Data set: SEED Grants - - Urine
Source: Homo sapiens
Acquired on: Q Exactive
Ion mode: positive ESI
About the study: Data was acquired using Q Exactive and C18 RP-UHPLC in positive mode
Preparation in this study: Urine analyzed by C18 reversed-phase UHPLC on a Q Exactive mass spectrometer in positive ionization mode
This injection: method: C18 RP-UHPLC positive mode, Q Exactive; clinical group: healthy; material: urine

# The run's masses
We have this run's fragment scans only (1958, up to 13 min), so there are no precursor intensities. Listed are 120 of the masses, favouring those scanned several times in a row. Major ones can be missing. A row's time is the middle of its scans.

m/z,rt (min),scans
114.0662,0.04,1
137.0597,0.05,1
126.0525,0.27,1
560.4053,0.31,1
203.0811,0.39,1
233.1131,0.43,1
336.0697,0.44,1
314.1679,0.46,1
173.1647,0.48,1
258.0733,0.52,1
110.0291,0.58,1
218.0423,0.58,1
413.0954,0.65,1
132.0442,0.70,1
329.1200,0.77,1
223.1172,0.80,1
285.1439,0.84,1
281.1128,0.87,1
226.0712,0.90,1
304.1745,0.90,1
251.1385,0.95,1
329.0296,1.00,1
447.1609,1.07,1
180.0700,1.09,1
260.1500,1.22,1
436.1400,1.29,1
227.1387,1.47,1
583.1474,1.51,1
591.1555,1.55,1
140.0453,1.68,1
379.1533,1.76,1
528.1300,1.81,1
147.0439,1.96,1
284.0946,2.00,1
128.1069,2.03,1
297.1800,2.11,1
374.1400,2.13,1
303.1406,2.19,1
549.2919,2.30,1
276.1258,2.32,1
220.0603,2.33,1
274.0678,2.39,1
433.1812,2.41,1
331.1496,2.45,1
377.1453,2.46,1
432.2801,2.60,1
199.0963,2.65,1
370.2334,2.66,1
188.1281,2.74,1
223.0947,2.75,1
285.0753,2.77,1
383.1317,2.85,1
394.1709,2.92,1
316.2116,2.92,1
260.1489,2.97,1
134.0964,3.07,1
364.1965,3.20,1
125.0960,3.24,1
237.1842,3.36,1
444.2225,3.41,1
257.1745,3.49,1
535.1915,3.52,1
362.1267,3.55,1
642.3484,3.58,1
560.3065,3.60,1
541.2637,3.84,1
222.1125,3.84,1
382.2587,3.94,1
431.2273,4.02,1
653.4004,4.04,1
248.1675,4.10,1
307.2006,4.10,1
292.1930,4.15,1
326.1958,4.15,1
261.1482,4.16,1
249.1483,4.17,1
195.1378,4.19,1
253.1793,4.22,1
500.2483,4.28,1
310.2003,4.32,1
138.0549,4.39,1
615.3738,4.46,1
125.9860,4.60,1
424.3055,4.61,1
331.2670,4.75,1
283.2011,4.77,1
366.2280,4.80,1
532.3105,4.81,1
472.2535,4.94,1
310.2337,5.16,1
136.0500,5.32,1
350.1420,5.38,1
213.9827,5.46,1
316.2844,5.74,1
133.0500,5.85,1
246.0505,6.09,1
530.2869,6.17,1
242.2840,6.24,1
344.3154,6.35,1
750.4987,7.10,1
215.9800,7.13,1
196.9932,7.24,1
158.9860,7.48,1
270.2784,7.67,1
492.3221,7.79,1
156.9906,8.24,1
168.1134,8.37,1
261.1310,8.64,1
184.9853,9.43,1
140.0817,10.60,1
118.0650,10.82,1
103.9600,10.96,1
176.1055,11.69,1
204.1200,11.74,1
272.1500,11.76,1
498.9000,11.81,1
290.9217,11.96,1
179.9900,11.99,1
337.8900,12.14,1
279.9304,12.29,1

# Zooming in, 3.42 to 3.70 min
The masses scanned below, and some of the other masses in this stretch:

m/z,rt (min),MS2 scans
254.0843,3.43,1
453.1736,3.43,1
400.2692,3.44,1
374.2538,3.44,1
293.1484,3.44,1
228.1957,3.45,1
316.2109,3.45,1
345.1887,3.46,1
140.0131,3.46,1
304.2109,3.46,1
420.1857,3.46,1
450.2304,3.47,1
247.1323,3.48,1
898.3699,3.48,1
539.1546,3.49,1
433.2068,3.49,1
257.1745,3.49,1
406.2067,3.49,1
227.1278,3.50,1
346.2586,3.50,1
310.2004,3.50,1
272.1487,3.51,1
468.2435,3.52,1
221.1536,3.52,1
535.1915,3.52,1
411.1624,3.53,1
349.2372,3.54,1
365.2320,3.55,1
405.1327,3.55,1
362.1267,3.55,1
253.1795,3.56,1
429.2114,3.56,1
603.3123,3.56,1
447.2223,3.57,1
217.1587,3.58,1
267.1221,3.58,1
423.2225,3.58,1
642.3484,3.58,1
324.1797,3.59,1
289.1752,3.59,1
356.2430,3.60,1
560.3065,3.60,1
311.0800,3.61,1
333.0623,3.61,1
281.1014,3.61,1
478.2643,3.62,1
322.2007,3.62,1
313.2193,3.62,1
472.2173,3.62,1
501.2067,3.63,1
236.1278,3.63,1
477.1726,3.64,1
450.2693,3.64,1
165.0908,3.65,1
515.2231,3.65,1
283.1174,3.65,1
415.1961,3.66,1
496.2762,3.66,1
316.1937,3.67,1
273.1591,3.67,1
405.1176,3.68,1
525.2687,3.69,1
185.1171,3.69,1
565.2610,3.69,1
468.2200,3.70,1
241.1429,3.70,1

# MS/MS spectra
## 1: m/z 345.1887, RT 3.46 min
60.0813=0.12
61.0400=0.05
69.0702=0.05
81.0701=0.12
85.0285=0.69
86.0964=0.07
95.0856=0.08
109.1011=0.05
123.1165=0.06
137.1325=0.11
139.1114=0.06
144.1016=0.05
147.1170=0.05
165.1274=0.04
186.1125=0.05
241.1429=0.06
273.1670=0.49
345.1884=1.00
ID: By mass alone: 165.1274 C11H17O+, 147.1170 C11H15+, 137.1325 C10H17+, 123.1165 C9H15+, 109.1011 C8H13+, 95.0856 C7H11+, 86.0964 C5H12N+, 85.0285 C4H5O2+, 81.0701 C6H9+, 69.0702 C5H9+, 60.0813 C3H10N+. No confident formula. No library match.

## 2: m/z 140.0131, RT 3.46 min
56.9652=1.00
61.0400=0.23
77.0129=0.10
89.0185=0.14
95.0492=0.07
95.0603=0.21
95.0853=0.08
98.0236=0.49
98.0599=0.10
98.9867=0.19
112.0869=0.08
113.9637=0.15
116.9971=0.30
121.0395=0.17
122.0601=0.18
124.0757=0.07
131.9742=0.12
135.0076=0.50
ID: No confident formula. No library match.

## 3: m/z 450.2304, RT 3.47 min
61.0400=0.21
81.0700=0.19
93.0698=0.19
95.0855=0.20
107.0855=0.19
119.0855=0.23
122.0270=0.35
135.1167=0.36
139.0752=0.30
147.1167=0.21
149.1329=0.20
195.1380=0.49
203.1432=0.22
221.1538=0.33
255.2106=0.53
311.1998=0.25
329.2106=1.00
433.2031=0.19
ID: Tentative composition C20H36NO10+. This scan alone may not settle the call. Confidence 0.73.
Peaks:
81.0700: C6H9+
93.0698: C7H9+
95.0855: C7H11+
107.0855: C8H11+
119.0855: C9H11+
135.1167: C10H15+
139.0752: C8H11O2+
147.1167: C11H15+
149.1329: C11H17+
195.1380: C12H19O2+
203.1432: C14H19O+
221.1538: C14H21O2+
255.2106: C19H27+

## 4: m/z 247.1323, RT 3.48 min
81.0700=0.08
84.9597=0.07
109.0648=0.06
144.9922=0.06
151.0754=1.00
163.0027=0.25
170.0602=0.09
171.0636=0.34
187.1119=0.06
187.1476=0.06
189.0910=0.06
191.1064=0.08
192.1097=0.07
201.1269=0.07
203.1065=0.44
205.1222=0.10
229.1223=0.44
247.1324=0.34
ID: The ion is C15H19O3+. Confidence 1.00.
Peaks:
81.0700: C6H9+
109.0648: C7H9O+
151.0754: C9H11O2+ loss of C6H8O
187.1119: C13H15O+ loss of C2H4O2
189.0910: C12H13O2+ loss of C3H6O
191.1064: C12H15O2+ loss of C3H4O
201.1269: C14H17O+ loss of CH2O2
203.1065: C13H15O2+ loss of C2H4O
205.1222: C13H17O2+ loss of C2H2O
229.1223: C15H17O2+ loss of H2O
247.1324: C15H19O3+ precursor

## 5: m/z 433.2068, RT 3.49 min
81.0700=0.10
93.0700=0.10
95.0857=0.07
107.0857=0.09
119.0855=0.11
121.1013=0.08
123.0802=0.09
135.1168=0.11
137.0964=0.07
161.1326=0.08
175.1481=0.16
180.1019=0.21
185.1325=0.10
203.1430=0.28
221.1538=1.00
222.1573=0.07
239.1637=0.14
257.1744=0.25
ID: C20H33O10+; most likely C20H32O10 as [M+H]+. No structure assigned. Confidence 0.92.
Peaks:
81.0700: C6H9+
93.0700: C7H9+
95.0857: C7H11+
107.0857: C8H11+
119.0855: C9H11+
121.1013: C9H13+
123.0802: C8H11O+
135.1168: C10H15+
137.0964: C9H13O+
161.1326: C12H17+
175.1481: C13H19+
185.1325: C14H17+
203.1430: C14H19O+
221.1538: C14H21O2+
239.1637: C14H23O3+
257.1744: C14H25O4+

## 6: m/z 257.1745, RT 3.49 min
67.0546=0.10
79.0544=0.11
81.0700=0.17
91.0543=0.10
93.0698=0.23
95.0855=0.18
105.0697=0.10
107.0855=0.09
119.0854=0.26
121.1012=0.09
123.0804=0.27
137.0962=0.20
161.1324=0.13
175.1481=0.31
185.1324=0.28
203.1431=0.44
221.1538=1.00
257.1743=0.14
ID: The ion is C14H25O4+. Confidence 1.00.
Peaks:
67.0546: C5H7+
79.0544: C6H7+
81.0700: C6H9+
91.0543: C7H7+
93.0698: C7H9+
95.0855: C7H11+
105.0697: C8H9+
107.0855: C8H11+
119.0854: C9H11+
121.1012: C9H13+
123.0804: C8H11O+
137.0962: C9H13O+
161.1324: C12H17+
175.1481: C13H19+
185.1324: C14H17+
203.1431: C14H19O+ loss of 3 H2O
221.1538: C14H21O2+ loss of 2 H2O
257.1743: C14H25O4+ precursor

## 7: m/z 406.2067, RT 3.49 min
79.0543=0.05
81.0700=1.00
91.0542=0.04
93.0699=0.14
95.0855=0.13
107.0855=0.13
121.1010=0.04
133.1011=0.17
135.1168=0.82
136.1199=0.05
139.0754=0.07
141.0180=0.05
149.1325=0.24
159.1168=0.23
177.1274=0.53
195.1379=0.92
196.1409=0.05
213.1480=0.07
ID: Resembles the [M+NH4]+ spectrum of 2-[2-[(Z)-pent-2-enyl]-3-[3,4,5-trihydroxy-6-(hydroxymethyl)oxan-2-yl]oxycyclopentyl]acetic acid (CCC=CCC1C(CC(=O)O)CCC1OC1OC(CO)C(O)C(O)C1O, m/z 392.2279); the precursor differs by +O -H2. Ion C18H32NO9+, neutral C18H28O9. The scaffold is a hypothesis.
Peaks:
79.0543: C6H7+
81.0700: C6H9+
91.0542: C7H7+
93.0699: C7H9+
95.0855: C7H11+
107.0855: C8H11+
121.1010: C9H13+
133.1011: C10H13+
135.1168: C10H15+
139.0754: C8H11O2+
141.0180: C6H5O4+
149.1325: C11H17+
159.1168: C12H15+
177.1274: C12H17O+
195.1379: C12H19O2+

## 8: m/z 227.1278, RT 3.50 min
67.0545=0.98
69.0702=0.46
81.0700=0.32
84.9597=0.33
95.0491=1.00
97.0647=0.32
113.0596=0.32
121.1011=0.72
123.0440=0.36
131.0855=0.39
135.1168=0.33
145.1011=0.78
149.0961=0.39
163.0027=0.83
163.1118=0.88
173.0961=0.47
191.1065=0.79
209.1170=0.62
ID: The ion is C12H19O4+. Confidence 1.00.
Peaks:
67.0545: C5H7+
69.0702: C5H9+
81.0700: C6H9+
95.0491: C6H7O+
97.0647: C6H9O+
113.0596: C6H9O2+
121.1011: C9H13+
123.0440: C7H7O2+
131.0855: C10H11+
135.1168: C10H15+ loss of C2H4O4
145.1011: C11H13+
149.0961: C10H13O+ loss of C2H6O3
163.1118: C11H15O+ loss of CH2O2 + H2O
173.0961: C12H13O+ loss of 3 H2O
191.1065: C12H15O2+ loss of 2 H2O
209.1170: C12H17O3+ loss of H2O

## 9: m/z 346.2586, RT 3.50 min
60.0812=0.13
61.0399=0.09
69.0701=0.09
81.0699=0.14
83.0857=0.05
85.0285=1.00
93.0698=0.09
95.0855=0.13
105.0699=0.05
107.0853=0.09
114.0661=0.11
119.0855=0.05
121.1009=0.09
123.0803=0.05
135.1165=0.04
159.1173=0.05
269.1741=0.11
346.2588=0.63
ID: acylcarnitine; CAR 11:0;O; C18H35NO5; [M+H]+. The places of the oxygens and of any double bond are not determined.
Peaks:
60.0812: C3H10N+
69.0701: C5H9+
81.0699: C6H9+
83.0857: C6H11+
85.0285: C4H5O2+
93.0698: C7H9+
95.0855: C7H11+
105.0699: C8H9+
107.0853: C8H11+
119.0855: C9H11+
121.1009: C9H13+
123.0803: C8H11O+
135.1165: C10H15+
159.1173: C12H15+
269.1741: C15H25O4+
346.2588: C18H36NO5+ precursor

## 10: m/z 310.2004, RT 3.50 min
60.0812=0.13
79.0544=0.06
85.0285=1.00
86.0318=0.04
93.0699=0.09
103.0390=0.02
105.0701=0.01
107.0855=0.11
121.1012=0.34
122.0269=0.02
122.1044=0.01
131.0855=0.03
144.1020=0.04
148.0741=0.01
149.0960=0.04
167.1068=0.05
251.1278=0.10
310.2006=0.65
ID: Level 3: CAR 10:3 | C17H27NO4 | [M+H]+.
Peaks:
60.0812: C3H10N+
79.0544: C6H7+
85.0285: C4H5O2+
93.0699: C7H9+
107.0855: C8H11+
121.1012: C9H13+
149.0960: C10H13O+
167.1068: C10H15O2+
251.1278: C14H19O4+ loss of C3H9N
310.2006: C17H28NO4+ precursor

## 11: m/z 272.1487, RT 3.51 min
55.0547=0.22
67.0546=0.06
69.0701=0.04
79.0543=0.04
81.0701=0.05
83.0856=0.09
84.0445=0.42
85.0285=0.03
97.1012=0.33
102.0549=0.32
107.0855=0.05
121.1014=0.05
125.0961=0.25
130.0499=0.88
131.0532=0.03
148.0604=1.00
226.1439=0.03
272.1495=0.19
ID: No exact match. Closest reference: 3-hydroxylauroyl glutamic acid, CCCCCCCCCC(O)CC(=O)NC(CCC(=O)O)C(=O)O ([M+H-H2O]+ 328.2118), shifted by -56.0626 (-C4H8). That gives C13H22NO5+. Treat the relationship as a lead only.
Peaks:
55.0547: C4H7+
67.0546: C5H7+
69.0701: C5H9+
79.0543: C6H7+
81.0701: C6H9+
83.0856: C6H11+
84.0445: C4H6NO+
85.0285: C4H5O2+
97.1012: C7H13+
102.0549: C4H8NO2+
107.0855: C8H11+
121.1014: C9H13+
125.0961: C8H13O+
130.0499: C5H8NO3+
148.0604: C5H10NO4+
226.1439: C12H20NO3+ loss of CH2O2
272.1495: C13H22NO5+ precursor

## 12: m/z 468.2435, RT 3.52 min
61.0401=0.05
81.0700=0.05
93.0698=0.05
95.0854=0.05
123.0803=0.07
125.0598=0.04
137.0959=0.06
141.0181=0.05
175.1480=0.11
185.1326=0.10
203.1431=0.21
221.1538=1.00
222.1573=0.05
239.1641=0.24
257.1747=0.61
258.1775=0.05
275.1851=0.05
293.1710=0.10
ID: C20H38NO11+; most likely C20H34O11 as [M+NH4]+. No structure assigned. Confidence 0.98.
Peaks:
81.0700: C6H9+
93.0698: C7H9+
95.0854: C7H11+
123.0803: C8H11O+
125.0598: C7H9O2+
137.0959: C9H13O+
141.0181: C6H5O4+
175.1480: C13H19+
185.1326: C14H17+
203.1431: C14H19O+
221.1538: C14H21O2+
239.1641: C14H23O3+
257.1747: C14H25O4+
275.1851: C14H27O5+

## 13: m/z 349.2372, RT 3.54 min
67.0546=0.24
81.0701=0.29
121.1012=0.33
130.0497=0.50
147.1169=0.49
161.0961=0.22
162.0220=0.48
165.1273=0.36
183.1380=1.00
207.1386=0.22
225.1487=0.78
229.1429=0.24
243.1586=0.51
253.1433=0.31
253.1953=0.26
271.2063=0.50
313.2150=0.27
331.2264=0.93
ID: The ion is C21H33O4+. Confidence 1.00.
Peaks:
67.0546: C5H7+
81.0701: C6H9+
121.1012: C9H13+
147.1169: C11H15+
161.0961: C11H13O+
165.1273: C11H17O+
183.1380: C11H19O2+
207.1386: C13H19O2+
225.1487: C13H21O3+
229.1429: C12H21O4+
243.1586: C13H23O4+
253.1433: C14H21O4+ loss of C7H12
253.1953: C19H25+
271.2063: C19H27O+ loss of C2H6O3
313.2150: C21H29O2+ loss of 2 H2O
331.2264: C21H31O3+ loss of H2O

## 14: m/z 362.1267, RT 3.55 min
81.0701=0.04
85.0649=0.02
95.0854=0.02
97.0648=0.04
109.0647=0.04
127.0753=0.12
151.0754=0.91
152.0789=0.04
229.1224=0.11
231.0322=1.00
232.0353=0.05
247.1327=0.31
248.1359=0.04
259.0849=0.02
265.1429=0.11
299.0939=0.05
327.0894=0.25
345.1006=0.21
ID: C15H24NO7S+; most likely C15H20O7S as [M+NH4]+. No structure assigned. Confidence 0.97.
Peaks:
81.0701: C6H9+
109.0647: C7H9O+
127.0753: C7H11O2+
151.0754: C9H11O2+
231.0322: C9H11O5S+
265.1429: C15H21O4+ loss of H3NO3S
299.0939: C14H19O5S+ loss of CH5NO2
327.0894: C15H19O6S+ loss of H2O + NH3
345.1006: C15H21O7S+ loss of NH3
Chance of each structure for C15H20O7S [M+NH4]+:
0.49 gamma-CEHC sulfate, Cc1c(OS(=O)(=O)O)cc2c(c1C)OC(C)(CCC(=O)O)CC2
0.03 CC1(CCC(=O)O)CCc2cccc(CCOS(=O)(=O)O)c2O1
0.48 none of these

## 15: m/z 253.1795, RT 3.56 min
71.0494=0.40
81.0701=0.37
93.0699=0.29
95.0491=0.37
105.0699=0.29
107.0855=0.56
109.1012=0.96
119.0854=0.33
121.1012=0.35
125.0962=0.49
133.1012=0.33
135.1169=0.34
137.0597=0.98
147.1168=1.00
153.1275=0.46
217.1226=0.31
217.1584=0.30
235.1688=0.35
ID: The ion is C15H25O3+. Confidence 1.00.
Peaks:
71.0494: C4H7O+
81.0701: C6H9+
93.0699: C7H9+
95.0491: C6H7O+
105.0699: C8H9+
107.0855: C8H11+
109.1012: C8H13+
119.0854: C9H11+
121.1012: C9H13+
125.0962: C8H13O+
133.1012: C10H13+
135.1169: C10H15+
137.0597: C8H9O2+
147.1168: C11H15+
153.1275: C10H17O+
217.1584: C15H21O+ loss of 2 H2O
235.1688: C15H23O2+ loss of H2O

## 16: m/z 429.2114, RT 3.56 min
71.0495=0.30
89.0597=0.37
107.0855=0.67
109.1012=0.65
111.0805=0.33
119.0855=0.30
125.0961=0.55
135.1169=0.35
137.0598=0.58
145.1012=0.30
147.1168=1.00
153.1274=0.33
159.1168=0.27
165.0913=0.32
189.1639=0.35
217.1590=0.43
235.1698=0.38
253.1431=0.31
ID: The ion is C21H33O9+. Confidence 0.93.
Peaks:
71.0495: C4H7O+
89.0597: C4H9O2+
107.0855: C8H11+
109.1012: C8H13+
111.0805: C7H11O+
119.0855: C9H11+
125.0961: C8H13O+
135.1169: C10H15+
137.0598: C8H9O2+
145.1012: C11H13+
147.1168: C11H15+
153.1274: C10H17O+
159.1168: C12H15+
165.0913: C10H13O2+
189.1639: C14H21+
217.1590: C15H21O+
235.1698: C15H23O2+
253.1431: C14H21O4+

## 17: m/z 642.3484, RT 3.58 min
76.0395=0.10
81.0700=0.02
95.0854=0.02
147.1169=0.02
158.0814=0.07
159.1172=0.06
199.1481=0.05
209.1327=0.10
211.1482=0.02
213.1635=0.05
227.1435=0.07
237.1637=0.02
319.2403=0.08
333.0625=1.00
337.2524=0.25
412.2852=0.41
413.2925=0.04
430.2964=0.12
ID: C32H52NO12+; most likely C32H51NO12 as [M+H]+. No structure assigned. Confidence 0.98.
Peaks:
76.0395: C2H6NO2+
158.0814: C7H12NO3+
159.1172: C12H15+
199.1481: C15H19+
209.1327: C16H17+
213.1635: C16H21+
227.1435: C16H19O+
333.0625: C19H11NO5+•
337.2524: C24H33O+
412.2852: C26H38NO3+
430.2964: C26H40NO4+
Chance of each structure for C32H51NO12 [M+H]+:
0.43 CC(CCC(=O)NCC(=O)O)C1CCC2C3C(O)CC4CC(OC5OC(C(=O)O)C(O)C(O)C5O)CCC4(C)C3CC(O)C12C
0.09 CC(CCC(=O)NCC(=O)O)C1CCC2C3CCC4CC(OC5OC(C(=O)O)C(O)C(O)C5O)CC(O)C4(C)C3CC(O)C12C
0.48 none of these

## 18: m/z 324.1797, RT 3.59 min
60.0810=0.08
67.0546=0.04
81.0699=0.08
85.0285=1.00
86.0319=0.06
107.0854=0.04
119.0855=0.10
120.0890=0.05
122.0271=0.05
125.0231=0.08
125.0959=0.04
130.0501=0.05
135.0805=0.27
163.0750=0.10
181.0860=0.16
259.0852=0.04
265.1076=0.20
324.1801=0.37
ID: The ion is C17H26NO5+. Confidence 0.94.
Peaks:
60.0810: C3H10N+
81.0699: C6H9+
85.0285: C4H5O2+
119.0855: C9H11+
125.0231: C6H5O3+
130.0501: C5H8NO3+
135.0805: C9H11O+
163.0750: C10H11O2+
181.0860: C10H13O3+
265.1076: C14H17O5+ loss of C3H9N
324.1801: C17H26NO5+ precursor

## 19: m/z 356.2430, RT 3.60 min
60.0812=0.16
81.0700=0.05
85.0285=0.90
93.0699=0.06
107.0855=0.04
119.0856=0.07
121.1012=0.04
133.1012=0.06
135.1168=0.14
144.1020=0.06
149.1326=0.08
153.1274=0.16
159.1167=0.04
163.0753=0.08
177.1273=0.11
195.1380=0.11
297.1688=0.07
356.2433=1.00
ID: Fragments are those of a acylcarnitine. Mass fits CAR 12:2;O, C19H33NO5, as [M+H]+. The places of the oxygens and of any double bond are not determined.
Peaks:
60.0812: C3H10N+
81.0700: C6H9+
85.0285: C4H5O2+
93.0699: C7H9+
107.0855: C8H11+
119.0856: C9H11+
121.1012: C9H13+
133.1012: C10H13+
135.1168: C10H15+
144.1020: C7H14NO2+
149.1326: C11H17+
153.1274: C10H17O+
159.1167: C12H15+
163.0753: C10H11O2+
177.1273: C12H17O+
195.1380: C12H19O2+
297.1688: C16H25O5+ loss of C3H9N
356.2433: C19H34NO5+ precursor

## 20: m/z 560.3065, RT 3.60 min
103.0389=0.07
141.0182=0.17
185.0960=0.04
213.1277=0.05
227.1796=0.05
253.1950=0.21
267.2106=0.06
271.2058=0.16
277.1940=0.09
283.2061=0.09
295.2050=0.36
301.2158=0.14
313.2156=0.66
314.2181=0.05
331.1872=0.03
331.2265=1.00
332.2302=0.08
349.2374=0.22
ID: C27H46NO11+; most likely C27H42O11 as [M+NH4]+. No structure assigned. Confidence 0.92. Class: Steroids and steroid derivatives.
Peaks:
103.0389: C4H7O3+
141.0182: C6H5O4+
185.0960: C13H13O+
213.1277: C15H17O+
227.1796: C17H23+
253.1950: C19H25+
267.2106: C20H27+
271.2058: C19H27O+
277.1940: C21H25+
283.2061: C20H27O+
295.2050: C21H27O+
301.2158: C20H29O2+
331.2265: C21H31O3+
349.2374: C21H33O4+
Chance of each structure for C27H42O11 [M+NH4]+:
0.12 CC12CCC(OC3OC(C(=O)O)C(O)C(O)C3O)CC1CCC1C2C(O)CC2(C)C1CCC2(O)C(=O)CO
0.09 Cortolone-3-glucuronide, CC12CC(OC3OC(C(=O)O)C(O)C(O)C3O)CCC1CCC1C2C(=O)CC2(C)C1CCC2(O)C(O)CO
0.79 none of these

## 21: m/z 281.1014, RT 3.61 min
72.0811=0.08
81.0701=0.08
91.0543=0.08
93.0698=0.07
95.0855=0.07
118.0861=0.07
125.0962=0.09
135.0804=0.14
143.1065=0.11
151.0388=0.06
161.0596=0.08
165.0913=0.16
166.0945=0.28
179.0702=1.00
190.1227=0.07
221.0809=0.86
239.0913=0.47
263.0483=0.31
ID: The ion is C14H17O6+. Confidence 0.91.
Peaks:
81.0701: C6H9+
91.0543: C7H7+
93.0698: C7H9+
95.0855: C7H11+
125.0962: C8H13O+
135.0804: C9H11O+
151.0388: C8H7O3+
161.0596: C10H9O2+
165.0913: C10H13O2+
179.0702: C10H11O3+
221.0809: C12H13O4+ loss of C2H4O2
239.0913: C12H15O5+ loss of C2H2O

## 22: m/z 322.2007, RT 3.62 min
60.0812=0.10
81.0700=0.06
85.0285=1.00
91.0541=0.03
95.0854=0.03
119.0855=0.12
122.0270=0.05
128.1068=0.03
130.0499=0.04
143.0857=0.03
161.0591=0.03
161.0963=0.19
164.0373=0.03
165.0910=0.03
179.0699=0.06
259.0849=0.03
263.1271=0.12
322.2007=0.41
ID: The ion is C18H28NO4+. Confidence 1.00.
Peaks:
60.0812: C3H10N+
81.0700: C6H9+
85.0285: C4H5O2+
119.0855: C9H11+
130.0499: C5H8NO3+
161.0963: C11H13O+
179.0699: C10H11O3+
263.1271: C15H19O4+ loss of C3H9N
322.2007: C18H28NO4+ precursor

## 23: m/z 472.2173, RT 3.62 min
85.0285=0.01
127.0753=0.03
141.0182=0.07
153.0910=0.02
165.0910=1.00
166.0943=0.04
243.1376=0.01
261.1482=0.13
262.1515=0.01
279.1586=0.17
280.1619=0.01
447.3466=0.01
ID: Likely alpha-CEHC glucuronide, Cc1c(C)c2c(c(C)c1OC1OC(C(=O)O)C(O)C(O)C1O)CCC(C)(CCC(=O)O)O2 or a close isomer (C22H30O10, [M+NH4]+). Confidence 0.86. Class: Organooxygen compounds.
Peaks:
141.0182: C6H5O4+
165.0910: C10H13O2+
261.1482: C16H21O3+
279.1586: C16H23O4+
Chance of each structure for C22H30O10 [M+NH4]+:
0.36 alpha-CEHC glucuronide, Cc1c(C)c2c(c(C)c1OC1OC(C(=O)O)C(O)C(O)C1O)CCC(C)(CCC(=O)O)O2
0.64 none of these

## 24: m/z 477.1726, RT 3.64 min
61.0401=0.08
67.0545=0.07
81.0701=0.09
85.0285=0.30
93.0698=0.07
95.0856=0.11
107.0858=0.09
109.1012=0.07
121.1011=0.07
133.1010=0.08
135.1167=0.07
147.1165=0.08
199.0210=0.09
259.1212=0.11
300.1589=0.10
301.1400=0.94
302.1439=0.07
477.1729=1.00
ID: Comes out with scan 23, and the two masses fit one molecule, C22H30O10, as [M+NH4]+ there and [M+Na]+ here. That would make the ion C22H30NaO10+.
Peaks:
67.0545: C5H7+
81.0701: C6H9+
85.0285: C4H5O2+
93.0698: C7H9+
95.0856: C7H11+
107.0858: C8H11+
109.1012: C8H13+
121.1011: C9H13+
133.1010: C10H13+
135.1167: C10H15+
147.1165: C11H15+
199.0210: C6H8NaO6+
301.1400: C16H22NaO4+
477.1729: C22H30NaO10+ precursor

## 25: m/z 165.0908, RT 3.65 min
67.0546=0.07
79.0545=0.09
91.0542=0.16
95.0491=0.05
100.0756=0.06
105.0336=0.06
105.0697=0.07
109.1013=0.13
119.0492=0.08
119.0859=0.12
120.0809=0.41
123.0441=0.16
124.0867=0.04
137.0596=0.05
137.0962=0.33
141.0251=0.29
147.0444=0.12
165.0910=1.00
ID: Mass differences fit CO to 137.0962, C3H6 to 123.0441, CH2O2 to 119.0859, C2H6O to 119.0492. By mass alone: 137.0962 C9H13O+, 124.0867 C6H10N3+, 123.0441 C7H7O2+, 120.0809 C8H10N+, 119.0859 C9H11+, 109.1013 C8H13+, 105.0697 C8H9+, 95.0491 C6H7O+, 91.0542 C7H7+, 79.0545 C6H7+, 67.0546 C5H7+. No confident formula. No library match.

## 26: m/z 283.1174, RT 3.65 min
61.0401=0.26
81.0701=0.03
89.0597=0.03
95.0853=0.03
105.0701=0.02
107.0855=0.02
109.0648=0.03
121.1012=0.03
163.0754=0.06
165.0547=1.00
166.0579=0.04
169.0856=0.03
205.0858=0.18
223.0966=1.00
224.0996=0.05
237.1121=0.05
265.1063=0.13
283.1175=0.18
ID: C14H19O6+; most likely C14H18O6 as [M+H]+. No structure assigned. Confidence 0.82.
Peaks:
163.0754: C10H11O2+
165.0547: C9H9O3+
205.0858: C12H13O3+ loss of C2H6O3
223.0966: C12H15O4+ loss of C2H4O2
237.1121: C13H17O4+ loss of CH2O2
265.1063: C14H17O5+ loss of H2O
283.1175: C14H19O6+ precursor
Chance of each structure for C14H18O6 [M+H]+:
0.11 3-carboxy-4-methyl-5-(4-oxopentyl)-2-furanpropanoic acid, CC(=O)CCCc1oc(CCC(=O)O)c(C(=O)O)c1C
0.89 none of these

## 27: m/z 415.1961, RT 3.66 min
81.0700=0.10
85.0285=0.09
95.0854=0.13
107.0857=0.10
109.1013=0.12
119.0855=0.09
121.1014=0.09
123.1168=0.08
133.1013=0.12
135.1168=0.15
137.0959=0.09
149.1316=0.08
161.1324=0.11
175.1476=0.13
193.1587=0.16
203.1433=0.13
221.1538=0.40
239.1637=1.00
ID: The ion is C20H31O9+. Confidence 1.00.
Peaks:
81.0700: C6H9+
85.0285: C4H5O2+
95.0854: C7H11+
107.0857: C8H11+
109.1013: C8H13+
119.0855: C9H11+
121.1014: C9H13+
123.1168: C9H15+
133.1013: C10H13+
135.1168: C10H15+
137.0959: C9H13O+
149.1316: C11H17+
161.1324: C12H17+
175.1476: C13H19+
193.1587: C13H21O+
203.1433: C14H19O+
221.1538: C14H21O2+
239.1637: C14H23O3+

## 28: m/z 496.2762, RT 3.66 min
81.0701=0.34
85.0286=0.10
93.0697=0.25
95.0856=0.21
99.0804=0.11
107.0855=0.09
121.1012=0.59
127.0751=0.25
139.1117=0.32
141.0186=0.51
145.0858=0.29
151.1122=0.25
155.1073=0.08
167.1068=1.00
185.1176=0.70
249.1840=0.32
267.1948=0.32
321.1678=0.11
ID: C22H42NO11+; most likely C22H38O11 as [M+NH4]+. No structure assigned. Confidence 0.95.
Peaks:
81.0701: C6H9+
85.0286: C4H5O2+
93.0697: C7H9+
95.0856: C7H11+
99.0804: C6H11O+
107.0855: C8H11+
121.1012: C9H13+
127.0751: C7H11O2+
139.1117: C9H15O+
141.0186: C6H5O4+
145.0858: C7H13O3+
151.1122: C10H15O+
155.1073: C9H15O2+
167.1068: C10H15O2+
185.1176: C10H17O3+
249.1840: C16H25O2+
267.1948: C16H27O3+

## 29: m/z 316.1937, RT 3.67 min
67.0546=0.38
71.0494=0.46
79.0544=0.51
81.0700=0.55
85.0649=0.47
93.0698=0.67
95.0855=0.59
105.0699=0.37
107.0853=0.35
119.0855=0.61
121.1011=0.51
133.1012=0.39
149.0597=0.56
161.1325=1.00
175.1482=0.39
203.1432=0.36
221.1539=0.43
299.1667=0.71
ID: Tentative composition C16H30NO3S+. Confidence 0.78.
Peaks:
67.0546: C5H7+
71.0494: C4H7O+
79.0544: C6H7+
81.0700: C6H9+
85.0649: C5H9O+
93.0698: C7H9+
95.0855: C7H11+
105.0699: C8H9+
107.0853: C8H11+
119.0855: C9H11+
121.1011: C9H13+
133.1012: C10H13+
149.0597: C9H9O2+
161.1325: C12H17+
175.1482: C13H19+
203.1432: C14H19O+
221.1539: C14H21O2+
299.1667: C16H27O3S+ loss of NH3

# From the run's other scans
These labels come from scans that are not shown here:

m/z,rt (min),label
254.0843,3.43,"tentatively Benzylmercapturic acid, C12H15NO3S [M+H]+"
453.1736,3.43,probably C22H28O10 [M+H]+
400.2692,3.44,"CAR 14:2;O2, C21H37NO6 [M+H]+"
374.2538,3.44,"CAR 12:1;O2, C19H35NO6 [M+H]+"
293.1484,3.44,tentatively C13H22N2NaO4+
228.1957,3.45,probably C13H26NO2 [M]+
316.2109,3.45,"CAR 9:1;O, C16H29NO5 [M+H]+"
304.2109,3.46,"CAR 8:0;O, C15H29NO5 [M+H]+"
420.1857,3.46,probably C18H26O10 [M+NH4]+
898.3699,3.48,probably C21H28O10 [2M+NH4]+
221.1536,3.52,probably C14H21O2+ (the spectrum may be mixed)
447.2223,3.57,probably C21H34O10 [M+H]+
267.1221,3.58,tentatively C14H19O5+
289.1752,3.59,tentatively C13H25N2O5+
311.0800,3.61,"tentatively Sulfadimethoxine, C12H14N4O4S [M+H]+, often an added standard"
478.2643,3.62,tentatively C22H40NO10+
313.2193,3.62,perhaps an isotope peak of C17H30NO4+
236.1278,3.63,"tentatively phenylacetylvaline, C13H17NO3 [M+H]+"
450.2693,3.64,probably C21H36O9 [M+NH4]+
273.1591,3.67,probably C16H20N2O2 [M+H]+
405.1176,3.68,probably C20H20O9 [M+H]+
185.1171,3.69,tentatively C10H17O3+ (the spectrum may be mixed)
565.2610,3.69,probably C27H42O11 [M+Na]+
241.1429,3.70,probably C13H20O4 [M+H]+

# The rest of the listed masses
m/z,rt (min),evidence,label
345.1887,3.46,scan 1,unknown
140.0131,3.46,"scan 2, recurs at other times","unknown (perhaps background, or a peak's tail)"
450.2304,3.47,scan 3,tentatively C20H36NO10+
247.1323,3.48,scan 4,C15H19O3+
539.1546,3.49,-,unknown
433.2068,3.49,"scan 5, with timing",probably [M+H-H2O]+ of the molecule that gives 468.2435 (C20H34O11)
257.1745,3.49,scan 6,C14H25O4+
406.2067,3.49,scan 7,probably C18H28O9 [M+NH4]+
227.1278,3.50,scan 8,C12H19O4+
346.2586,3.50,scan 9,"CAR 11:0;O, C18H35NO5 [M+H]+"
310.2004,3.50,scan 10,"CAR 10:3, C17H27NO4 [M+H]+"
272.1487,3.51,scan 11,C13H22NO5+
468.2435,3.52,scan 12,probably C20H34O11 [M+NH4]+
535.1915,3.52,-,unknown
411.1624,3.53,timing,probably [M+Na]+ of the molecule that gives 406.2067 (C18H28O9)
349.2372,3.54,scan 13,C21H33O4+
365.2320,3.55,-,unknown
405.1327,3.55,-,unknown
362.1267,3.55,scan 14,probably C15H20O7S [M+NH4]+
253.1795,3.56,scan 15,C15H25O3+
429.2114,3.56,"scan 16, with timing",probably [M+H-H2O]+ of the molecule that gives 447.2223 (C21H34O10)
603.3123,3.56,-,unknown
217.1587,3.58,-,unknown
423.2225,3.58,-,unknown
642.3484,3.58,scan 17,probably C32H51NO12 [M+H]+
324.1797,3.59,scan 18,C17H26NO5+
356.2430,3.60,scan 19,"CAR 12:2;O, C19H33NO5 [M+H]+"
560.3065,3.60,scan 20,probably C27H42O11 [M+NH4]+
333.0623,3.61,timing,"probably [M+Na]+ of the molecule that gives 311.0800 (tentatively Sulfadimethoxine), often an added standard"
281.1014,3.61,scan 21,C14H17O6+
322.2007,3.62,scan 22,C18H28NO4+
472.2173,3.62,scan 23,"likely alpha-CEHC glucuronide or an isomer, C22H30O10 [M+NH4]+"
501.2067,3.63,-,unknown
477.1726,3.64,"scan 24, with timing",probably [M+Na]+ of the molecule that gives 472.2173 (likely alpha-CEHC glucuronide or an isomer)
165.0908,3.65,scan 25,unknown
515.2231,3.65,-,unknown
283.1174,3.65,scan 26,probably C14H18O6 [M+H]+
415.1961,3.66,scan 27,C20H31O9+
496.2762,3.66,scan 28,probably C22H38O11 [M+NH4]+
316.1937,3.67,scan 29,tentatively C16H30NO3S+
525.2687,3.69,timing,probably [M+H-H2O]+ of the molecule that gives 560.3065 (C27H42O11)
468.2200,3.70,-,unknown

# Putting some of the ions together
- At 3.49 min, 2 masses probably come from one molecule, C18H28O9: 406.2067 [M+NH4]+ and 411.1624 [M+Na]+.
- At 3.52 min, 2 masses probably come from one molecule, C20H34O11: 468.2435 [M+NH4]+ and 433.2068 [M+H-H2O]+.
- At 3.57 min, 2 masses probably come from one molecule, C21H34O10: 447.2223 [M+H]+ and 429.2114 [M+H-H2O]+.
- At 3.60 min, 2 masses probably come from one molecule, C27H42O11: 560.3065 [M+NH4]+ and 525.2687 [M+H-H2O]+.
- At 3.61 min, 2 masses probably come from one molecule, tentatively Sulfadimethoxine (C12H14N4O4S), often an added standard: 311.0800 [M+H]+ and 333.0623 [M+Na]+.
- At 3.62 min, 2 masses probably come from one molecule, likely alpha-CEHC glucuronide or an isomer (C22H30O10): 472.2173 [M+NH4]+ and 477.1726 [M+Na]+.